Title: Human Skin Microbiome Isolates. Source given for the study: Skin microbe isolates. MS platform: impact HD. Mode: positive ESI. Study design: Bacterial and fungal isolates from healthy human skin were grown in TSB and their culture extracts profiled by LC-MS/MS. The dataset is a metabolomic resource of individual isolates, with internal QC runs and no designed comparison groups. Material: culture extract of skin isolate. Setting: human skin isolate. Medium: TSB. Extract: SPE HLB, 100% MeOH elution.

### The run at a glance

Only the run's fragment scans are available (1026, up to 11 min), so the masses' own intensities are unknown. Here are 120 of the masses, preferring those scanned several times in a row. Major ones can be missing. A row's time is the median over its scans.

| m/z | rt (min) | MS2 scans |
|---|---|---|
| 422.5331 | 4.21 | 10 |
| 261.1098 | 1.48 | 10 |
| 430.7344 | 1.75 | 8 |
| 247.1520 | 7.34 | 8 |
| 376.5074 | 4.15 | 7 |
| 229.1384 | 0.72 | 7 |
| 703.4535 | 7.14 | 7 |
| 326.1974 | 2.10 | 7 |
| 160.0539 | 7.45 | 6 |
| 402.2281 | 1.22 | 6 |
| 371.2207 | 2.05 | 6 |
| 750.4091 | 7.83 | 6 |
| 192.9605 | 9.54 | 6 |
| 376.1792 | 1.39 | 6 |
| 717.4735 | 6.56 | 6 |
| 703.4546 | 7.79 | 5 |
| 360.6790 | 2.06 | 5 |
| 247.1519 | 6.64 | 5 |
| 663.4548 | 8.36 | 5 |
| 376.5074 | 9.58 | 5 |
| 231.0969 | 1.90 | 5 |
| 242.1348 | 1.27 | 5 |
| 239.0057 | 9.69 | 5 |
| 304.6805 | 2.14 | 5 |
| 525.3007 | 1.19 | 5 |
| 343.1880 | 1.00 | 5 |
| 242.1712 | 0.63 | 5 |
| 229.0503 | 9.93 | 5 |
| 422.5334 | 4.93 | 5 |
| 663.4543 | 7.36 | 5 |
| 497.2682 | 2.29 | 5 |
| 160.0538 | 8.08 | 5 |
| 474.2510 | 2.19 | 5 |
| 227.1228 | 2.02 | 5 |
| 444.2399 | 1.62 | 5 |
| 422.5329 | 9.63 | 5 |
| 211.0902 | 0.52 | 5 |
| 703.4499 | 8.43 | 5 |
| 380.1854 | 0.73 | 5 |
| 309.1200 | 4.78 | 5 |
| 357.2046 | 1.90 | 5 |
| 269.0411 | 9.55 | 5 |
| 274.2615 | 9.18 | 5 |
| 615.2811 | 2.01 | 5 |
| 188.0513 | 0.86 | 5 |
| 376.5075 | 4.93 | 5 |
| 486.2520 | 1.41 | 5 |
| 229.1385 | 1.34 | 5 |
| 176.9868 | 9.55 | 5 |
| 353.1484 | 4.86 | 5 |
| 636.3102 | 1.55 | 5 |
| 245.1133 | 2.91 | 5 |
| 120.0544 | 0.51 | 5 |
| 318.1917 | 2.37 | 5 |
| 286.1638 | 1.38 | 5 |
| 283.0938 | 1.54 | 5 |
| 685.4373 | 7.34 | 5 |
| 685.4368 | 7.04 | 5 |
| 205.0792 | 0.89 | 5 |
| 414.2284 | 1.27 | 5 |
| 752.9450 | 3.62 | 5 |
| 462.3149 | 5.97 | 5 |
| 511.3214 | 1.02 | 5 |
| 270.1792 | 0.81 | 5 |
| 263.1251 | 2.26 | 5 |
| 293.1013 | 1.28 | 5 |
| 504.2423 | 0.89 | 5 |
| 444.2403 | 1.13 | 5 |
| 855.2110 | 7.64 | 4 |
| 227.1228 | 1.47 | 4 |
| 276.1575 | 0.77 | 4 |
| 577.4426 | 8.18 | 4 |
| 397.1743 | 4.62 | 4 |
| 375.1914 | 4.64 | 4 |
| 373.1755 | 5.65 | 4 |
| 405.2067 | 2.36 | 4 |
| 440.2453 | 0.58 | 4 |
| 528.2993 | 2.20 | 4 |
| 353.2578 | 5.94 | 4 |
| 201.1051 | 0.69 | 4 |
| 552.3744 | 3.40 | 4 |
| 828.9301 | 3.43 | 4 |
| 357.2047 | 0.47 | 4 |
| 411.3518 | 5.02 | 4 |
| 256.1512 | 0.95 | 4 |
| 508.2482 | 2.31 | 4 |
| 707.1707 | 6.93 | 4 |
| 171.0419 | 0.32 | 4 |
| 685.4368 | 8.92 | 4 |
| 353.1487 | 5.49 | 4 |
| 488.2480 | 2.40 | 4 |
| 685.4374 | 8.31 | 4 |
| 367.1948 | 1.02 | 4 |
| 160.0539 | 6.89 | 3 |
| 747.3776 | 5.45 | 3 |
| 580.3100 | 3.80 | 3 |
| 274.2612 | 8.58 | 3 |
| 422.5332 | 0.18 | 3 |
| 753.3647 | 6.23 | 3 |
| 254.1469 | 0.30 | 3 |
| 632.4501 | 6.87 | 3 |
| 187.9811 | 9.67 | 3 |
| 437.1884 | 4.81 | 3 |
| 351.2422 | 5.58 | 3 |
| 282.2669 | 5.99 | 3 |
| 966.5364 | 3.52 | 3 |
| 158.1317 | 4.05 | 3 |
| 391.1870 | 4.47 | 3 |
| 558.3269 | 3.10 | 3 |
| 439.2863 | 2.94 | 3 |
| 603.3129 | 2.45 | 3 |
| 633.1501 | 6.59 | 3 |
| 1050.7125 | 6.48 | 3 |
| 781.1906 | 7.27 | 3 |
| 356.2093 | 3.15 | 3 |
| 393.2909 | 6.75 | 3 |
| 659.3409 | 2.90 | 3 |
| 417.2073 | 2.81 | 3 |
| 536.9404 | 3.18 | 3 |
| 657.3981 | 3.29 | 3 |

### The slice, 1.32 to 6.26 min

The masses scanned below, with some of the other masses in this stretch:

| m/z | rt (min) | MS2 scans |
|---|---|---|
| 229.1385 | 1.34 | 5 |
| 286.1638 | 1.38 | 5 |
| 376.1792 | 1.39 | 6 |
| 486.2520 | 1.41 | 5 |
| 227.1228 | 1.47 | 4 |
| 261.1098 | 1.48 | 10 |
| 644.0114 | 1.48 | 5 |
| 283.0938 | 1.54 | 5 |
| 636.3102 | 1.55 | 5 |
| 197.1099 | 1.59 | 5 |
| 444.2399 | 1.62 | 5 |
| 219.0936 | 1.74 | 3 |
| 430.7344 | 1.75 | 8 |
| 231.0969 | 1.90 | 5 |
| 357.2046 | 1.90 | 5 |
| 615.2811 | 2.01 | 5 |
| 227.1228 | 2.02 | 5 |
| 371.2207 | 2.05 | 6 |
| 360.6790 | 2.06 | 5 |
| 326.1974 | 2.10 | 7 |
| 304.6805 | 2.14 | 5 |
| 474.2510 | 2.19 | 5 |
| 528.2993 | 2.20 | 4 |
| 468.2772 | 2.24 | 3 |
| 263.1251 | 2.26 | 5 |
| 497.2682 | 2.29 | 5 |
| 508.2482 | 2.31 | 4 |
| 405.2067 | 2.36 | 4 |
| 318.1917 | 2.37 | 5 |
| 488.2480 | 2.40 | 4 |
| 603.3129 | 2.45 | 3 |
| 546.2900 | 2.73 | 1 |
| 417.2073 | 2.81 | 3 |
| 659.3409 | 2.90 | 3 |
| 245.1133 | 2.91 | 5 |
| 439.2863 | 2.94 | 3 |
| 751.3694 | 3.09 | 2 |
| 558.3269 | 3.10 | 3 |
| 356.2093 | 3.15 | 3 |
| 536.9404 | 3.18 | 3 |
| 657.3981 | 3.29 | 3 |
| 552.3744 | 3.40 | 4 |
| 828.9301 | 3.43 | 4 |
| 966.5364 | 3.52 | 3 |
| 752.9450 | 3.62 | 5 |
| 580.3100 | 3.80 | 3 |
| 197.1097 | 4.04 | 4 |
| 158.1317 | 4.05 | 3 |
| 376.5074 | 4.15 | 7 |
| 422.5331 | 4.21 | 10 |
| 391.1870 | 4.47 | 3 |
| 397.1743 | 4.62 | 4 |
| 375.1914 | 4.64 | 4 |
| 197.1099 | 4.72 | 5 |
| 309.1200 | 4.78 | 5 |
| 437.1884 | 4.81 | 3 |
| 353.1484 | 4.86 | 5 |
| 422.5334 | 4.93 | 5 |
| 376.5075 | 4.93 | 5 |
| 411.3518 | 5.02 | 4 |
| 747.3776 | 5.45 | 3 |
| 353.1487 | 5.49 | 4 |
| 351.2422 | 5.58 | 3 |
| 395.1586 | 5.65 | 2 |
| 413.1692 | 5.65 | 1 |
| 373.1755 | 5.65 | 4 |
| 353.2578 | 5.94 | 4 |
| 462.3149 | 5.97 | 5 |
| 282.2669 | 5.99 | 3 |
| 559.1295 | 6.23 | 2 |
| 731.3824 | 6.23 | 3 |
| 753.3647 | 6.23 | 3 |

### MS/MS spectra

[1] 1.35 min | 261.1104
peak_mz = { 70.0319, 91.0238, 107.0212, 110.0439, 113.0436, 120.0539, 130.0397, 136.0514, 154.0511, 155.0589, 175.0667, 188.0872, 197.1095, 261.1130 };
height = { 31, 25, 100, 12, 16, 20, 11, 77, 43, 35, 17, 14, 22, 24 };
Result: By mass alone: 130.0397 C7H4N3+.

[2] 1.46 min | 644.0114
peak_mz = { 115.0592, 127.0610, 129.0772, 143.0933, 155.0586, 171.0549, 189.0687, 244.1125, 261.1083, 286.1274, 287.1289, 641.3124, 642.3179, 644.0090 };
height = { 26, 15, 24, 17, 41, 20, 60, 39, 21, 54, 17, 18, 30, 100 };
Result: Ion formula probably C21H20BrN9NaO5S2+.
Annotated peaks: m/z 127.0610 C4H7N4O+ | m/z 129.0772 C4H9N4O+ | m/z 143.0933 C5H11N4O+ | m/z 155.0586 C8H8N2Na+ | m/z 189.0687 C7H13N2O2S+ | m/z 644.0090 precursor

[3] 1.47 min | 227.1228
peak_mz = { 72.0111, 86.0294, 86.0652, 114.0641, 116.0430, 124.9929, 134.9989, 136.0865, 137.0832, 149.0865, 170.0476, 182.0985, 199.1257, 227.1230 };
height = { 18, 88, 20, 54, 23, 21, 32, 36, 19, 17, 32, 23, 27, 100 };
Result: Possibly a dimer of the ion at 114.0641.

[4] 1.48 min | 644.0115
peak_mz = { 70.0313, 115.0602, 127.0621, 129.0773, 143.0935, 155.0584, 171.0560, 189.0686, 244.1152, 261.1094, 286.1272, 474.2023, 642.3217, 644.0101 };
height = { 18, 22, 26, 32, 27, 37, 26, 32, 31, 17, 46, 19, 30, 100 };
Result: Unassigned.

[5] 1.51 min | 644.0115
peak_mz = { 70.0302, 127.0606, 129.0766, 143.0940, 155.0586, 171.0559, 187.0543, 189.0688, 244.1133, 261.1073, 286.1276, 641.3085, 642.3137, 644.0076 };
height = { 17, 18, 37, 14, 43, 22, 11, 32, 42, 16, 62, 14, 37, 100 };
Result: Ion formula probably C21H20BrN9NaO5S2+.
Annotated peaks: m/z 129.0766 C4H9N4O+ | m/z 155.0586 C8H8N2Na+ | m/z 189.0688 C7H13N2O2S+ | m/z 261.1073 C9H14N6NaO2+ | m/z 644.0076 precursor

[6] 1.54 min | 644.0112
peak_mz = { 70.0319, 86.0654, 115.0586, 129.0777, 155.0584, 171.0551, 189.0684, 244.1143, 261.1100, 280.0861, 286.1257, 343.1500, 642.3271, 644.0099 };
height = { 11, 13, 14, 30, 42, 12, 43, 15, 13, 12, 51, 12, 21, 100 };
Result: Unknown.

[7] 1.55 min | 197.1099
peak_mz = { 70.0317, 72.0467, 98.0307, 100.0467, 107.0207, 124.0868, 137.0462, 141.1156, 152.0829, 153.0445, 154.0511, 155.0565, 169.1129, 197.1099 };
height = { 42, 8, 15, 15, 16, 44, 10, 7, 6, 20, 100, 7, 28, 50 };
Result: No confident match or formula.

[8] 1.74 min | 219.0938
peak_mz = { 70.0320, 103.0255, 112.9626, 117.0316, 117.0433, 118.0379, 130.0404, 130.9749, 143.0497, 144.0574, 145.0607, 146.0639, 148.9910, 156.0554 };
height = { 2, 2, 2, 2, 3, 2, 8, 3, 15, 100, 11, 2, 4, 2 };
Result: Likely inorganic or metal-containing ion. This scan alone may not settle the call.

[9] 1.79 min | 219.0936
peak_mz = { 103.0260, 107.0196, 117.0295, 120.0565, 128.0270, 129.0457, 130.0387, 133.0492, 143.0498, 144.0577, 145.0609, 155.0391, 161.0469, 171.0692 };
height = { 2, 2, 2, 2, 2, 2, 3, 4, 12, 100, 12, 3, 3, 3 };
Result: Likely inorganic or metal-containing ion. This scan alone may not settle the call.

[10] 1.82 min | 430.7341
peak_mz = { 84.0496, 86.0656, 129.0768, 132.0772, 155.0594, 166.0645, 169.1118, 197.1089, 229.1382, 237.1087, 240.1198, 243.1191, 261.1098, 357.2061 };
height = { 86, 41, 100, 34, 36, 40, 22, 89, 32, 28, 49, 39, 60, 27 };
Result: Not annotated.

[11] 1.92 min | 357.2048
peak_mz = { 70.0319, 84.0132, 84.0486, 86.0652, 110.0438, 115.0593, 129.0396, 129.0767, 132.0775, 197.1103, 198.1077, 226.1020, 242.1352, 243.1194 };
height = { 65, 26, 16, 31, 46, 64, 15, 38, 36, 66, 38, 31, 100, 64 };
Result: Not annotated.

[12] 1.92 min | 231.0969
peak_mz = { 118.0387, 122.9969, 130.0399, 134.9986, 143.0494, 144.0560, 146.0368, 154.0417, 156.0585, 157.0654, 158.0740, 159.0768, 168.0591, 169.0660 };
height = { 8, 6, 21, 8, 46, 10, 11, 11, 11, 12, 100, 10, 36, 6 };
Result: By mass alone: 130.0399 C7H4N3+.

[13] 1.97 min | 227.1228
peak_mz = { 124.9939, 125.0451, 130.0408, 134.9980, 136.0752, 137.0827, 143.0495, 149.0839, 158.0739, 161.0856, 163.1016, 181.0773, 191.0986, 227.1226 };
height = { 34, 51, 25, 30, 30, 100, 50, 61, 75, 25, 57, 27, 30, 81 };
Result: By mass alone: 136.0752 C8H10NO+.

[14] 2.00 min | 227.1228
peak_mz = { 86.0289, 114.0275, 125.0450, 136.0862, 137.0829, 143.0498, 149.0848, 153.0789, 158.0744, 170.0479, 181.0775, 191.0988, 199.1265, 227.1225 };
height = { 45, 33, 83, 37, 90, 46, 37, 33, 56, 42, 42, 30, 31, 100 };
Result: Precursor loses CO to 199.1265.

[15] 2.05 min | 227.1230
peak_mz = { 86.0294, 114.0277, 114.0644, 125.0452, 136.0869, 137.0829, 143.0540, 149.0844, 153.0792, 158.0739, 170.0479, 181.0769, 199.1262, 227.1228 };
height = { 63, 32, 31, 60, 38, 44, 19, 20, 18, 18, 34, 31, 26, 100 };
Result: No annotation.

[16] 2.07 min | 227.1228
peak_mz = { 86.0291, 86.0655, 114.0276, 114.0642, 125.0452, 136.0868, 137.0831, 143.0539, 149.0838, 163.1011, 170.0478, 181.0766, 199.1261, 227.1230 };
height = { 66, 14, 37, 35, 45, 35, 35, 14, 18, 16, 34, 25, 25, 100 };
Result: Possibly a dimer of the ion at 114.0642.

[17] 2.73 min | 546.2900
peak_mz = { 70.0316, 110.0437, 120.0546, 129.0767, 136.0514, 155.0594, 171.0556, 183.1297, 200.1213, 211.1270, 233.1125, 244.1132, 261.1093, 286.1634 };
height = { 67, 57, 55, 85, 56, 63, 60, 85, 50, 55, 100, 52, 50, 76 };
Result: Unknown.

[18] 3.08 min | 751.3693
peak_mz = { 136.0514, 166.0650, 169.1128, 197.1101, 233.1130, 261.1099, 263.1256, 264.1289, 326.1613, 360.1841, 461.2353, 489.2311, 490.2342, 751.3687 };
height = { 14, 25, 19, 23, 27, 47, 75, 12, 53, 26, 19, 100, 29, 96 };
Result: Ion formula probably C38H51N6O10+. This spectrum alone may not be enough to confirm it.
Annotated peaks: m/z 136.0514 C6H6N3O+ | m/z 166.0650 C12H8N+ | m/z 233.1130 C9H17N2O5+ | m/z 261.1099 C11H13N6O2+ | m/z 263.1256 C11H15N6O2+ | m/z 326.1613 C17H20N5O2+ | m/z 461.2353 C18H33N6O8+ | m/z 489.2311 C19H33N6O9+ | m/z 751.3687 precursor
Chance of each structure for C38H50N6O10 [M+H]+: CC(C)C(NC(=O)C1CCCN1C(=O)C(N)Cc1ccc(O)cc1)C(=O)NC(CCC(=O)O)C(=O)N1CCCC1C(=O)NC(Cc1ccccc1)C(=O)O: 0.42 | not listed: 0.58

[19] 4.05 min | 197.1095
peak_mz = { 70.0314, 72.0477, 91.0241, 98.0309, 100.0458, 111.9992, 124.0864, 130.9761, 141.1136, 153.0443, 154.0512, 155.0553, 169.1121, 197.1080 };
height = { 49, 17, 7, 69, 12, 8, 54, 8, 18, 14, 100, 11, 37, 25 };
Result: No confident match or formula.

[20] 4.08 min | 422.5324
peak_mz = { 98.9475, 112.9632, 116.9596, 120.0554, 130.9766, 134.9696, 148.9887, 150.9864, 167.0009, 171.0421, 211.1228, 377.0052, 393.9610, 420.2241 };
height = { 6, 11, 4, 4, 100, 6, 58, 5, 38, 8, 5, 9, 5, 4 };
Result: Likely inorganic or metal-containing ion.

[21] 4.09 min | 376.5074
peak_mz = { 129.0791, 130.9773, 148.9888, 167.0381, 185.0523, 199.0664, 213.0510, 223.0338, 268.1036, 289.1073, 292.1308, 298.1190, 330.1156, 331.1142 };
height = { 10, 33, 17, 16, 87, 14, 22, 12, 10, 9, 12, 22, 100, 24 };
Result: Likely inorganic or metal-containing ion. This scan alone may not settle the call.

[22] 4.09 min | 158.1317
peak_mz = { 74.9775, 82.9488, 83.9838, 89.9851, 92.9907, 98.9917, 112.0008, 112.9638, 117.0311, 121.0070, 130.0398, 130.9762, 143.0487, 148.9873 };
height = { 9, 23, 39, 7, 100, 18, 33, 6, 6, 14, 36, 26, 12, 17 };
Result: No confident match or formula.

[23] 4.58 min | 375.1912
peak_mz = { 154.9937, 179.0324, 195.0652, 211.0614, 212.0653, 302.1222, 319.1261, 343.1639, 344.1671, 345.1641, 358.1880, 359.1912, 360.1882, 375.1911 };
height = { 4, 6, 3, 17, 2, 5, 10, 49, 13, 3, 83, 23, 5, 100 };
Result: Ion formula probably C20H27N2O5+. This ion alone may not settle the call.

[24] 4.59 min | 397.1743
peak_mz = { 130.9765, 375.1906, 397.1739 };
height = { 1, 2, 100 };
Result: Ion formula probably C20H26N2NaO5+. This scan alone may not settle the call.

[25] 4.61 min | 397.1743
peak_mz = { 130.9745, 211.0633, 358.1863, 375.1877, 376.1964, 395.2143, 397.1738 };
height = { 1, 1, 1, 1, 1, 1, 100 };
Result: Ion formula probably C20H26N2NaO5+. This scan alone may not settle the call.

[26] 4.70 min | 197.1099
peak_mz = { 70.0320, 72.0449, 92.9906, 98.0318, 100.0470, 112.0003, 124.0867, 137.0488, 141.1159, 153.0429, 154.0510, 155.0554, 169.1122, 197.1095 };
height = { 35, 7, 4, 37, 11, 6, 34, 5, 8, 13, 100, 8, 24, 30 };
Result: No confident match or formula.

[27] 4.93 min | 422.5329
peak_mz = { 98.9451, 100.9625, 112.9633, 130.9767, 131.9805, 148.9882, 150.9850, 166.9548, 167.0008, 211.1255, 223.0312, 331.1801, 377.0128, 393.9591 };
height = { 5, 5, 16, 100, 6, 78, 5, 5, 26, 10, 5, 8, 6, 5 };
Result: Likely inorganic or metal-containing ion.

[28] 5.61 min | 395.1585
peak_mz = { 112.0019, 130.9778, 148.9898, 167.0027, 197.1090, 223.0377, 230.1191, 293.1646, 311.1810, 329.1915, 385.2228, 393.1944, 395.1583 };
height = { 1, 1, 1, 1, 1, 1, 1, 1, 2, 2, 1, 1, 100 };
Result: Ion formula probably C20H24N2NaO5+. This scan alone may not settle the call.

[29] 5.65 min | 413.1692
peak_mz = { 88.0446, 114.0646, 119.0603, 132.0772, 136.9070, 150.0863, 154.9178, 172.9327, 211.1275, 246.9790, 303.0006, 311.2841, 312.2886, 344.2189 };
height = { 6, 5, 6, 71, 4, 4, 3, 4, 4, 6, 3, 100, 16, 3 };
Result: Ion formula probably C20H26N2NaO6+. This ion alone may not settle the call. Much of the strong signal is not assigned to this ion.

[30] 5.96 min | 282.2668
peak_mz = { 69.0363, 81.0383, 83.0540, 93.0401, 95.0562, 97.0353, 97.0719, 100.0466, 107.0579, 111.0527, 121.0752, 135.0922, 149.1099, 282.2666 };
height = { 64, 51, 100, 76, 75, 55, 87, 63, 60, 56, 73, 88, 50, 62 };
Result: Not annotated.

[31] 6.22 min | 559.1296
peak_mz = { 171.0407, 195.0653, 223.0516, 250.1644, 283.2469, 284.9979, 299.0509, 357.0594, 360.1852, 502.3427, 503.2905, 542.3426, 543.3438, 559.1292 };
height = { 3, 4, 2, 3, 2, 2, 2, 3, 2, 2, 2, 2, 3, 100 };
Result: Ion formula probably C26H25ClN6NaO3S+. This scan alone may not settle the call.
Chance of each structure for C26H25ClN6O3S [M+Na]+: N#CCCN(C1CCCC1)S(=O)(=O)c1ccc(Nc2ncc3c(n2)-c2ccc(Cl)cc2NC(=O)C3)cc1: 0.08 | [C-]#[N+]CCN(C1CCCC1)S(=O)(=O)c1ccc(Nc2ncc3c(n2)-c2ccc(Cl)cc2NC(=O)C3)cc1: 0.03 | not listed: 0.89

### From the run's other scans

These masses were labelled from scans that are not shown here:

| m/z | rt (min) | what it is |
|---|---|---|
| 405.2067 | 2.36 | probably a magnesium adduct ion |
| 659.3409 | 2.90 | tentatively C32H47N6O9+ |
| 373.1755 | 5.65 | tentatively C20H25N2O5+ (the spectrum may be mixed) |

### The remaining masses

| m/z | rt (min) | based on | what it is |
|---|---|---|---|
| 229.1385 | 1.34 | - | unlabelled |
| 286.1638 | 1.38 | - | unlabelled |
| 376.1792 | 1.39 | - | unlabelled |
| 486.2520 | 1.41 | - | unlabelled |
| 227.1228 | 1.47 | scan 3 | unlabelled |
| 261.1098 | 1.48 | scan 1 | unlabelled |
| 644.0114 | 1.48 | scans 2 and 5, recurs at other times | tentatively C21H20BrN9NaO5S2+ (perhaps background, or a peak's tail) |
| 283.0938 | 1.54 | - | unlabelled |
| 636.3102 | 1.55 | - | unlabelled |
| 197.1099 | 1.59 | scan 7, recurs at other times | unlabelled (perhaps background, or a peak's tail) |
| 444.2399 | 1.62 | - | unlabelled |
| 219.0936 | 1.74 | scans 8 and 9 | probably an inorganic or metal-containing ion |
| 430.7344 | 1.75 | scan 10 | unlabelled |
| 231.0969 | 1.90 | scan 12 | unlabelled |
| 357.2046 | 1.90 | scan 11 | unlabelled |
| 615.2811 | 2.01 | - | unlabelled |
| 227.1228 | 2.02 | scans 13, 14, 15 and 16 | unlabelled |
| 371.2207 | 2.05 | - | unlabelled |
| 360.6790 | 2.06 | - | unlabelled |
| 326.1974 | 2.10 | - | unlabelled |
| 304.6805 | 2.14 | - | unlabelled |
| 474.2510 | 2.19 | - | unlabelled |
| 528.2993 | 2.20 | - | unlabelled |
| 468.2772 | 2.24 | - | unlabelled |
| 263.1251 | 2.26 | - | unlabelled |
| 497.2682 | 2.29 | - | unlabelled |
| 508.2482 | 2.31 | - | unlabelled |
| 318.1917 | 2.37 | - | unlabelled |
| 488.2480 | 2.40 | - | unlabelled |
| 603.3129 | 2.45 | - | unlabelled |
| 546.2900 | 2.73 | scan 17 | unlabelled |
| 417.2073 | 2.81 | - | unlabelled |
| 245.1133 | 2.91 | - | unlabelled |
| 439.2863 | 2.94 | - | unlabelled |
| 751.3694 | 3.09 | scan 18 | tentatively C38H51N6O10+ |
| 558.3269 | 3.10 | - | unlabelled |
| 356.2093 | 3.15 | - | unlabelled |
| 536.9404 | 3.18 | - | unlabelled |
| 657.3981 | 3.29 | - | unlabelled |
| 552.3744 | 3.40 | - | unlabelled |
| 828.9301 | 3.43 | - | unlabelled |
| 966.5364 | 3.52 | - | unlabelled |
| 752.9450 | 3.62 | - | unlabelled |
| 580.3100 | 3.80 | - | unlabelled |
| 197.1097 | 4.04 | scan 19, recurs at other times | unlabelled (perhaps background, or a peak's tail) |
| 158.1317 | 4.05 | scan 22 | unlabelled |
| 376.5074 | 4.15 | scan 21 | probably an inorganic or metal-containing ion |
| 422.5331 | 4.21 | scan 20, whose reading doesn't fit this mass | unlabelled |
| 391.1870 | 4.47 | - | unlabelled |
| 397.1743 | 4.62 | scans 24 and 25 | tentatively C20H26N2NaO5+ |
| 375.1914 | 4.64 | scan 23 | tentatively C20H27N2O5+ |
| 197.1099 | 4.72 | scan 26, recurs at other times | unlabelled (perhaps background, or a peak's tail) |
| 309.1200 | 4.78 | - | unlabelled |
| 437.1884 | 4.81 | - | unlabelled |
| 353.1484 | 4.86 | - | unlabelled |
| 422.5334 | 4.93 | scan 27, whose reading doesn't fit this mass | unlabelled |
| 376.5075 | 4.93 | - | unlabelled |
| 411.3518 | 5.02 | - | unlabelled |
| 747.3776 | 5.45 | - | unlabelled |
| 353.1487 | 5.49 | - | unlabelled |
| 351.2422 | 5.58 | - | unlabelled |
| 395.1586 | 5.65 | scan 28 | tentatively C20H24N2NaO5+ |
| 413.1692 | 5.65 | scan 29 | tentatively C20H26N2NaO6+ (the spectrum may be mixed) |
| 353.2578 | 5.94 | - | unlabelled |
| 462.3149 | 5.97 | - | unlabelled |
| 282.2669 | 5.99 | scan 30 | unlabelled |
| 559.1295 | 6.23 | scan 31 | tentatively C26H25ClN6NaO3S+ |
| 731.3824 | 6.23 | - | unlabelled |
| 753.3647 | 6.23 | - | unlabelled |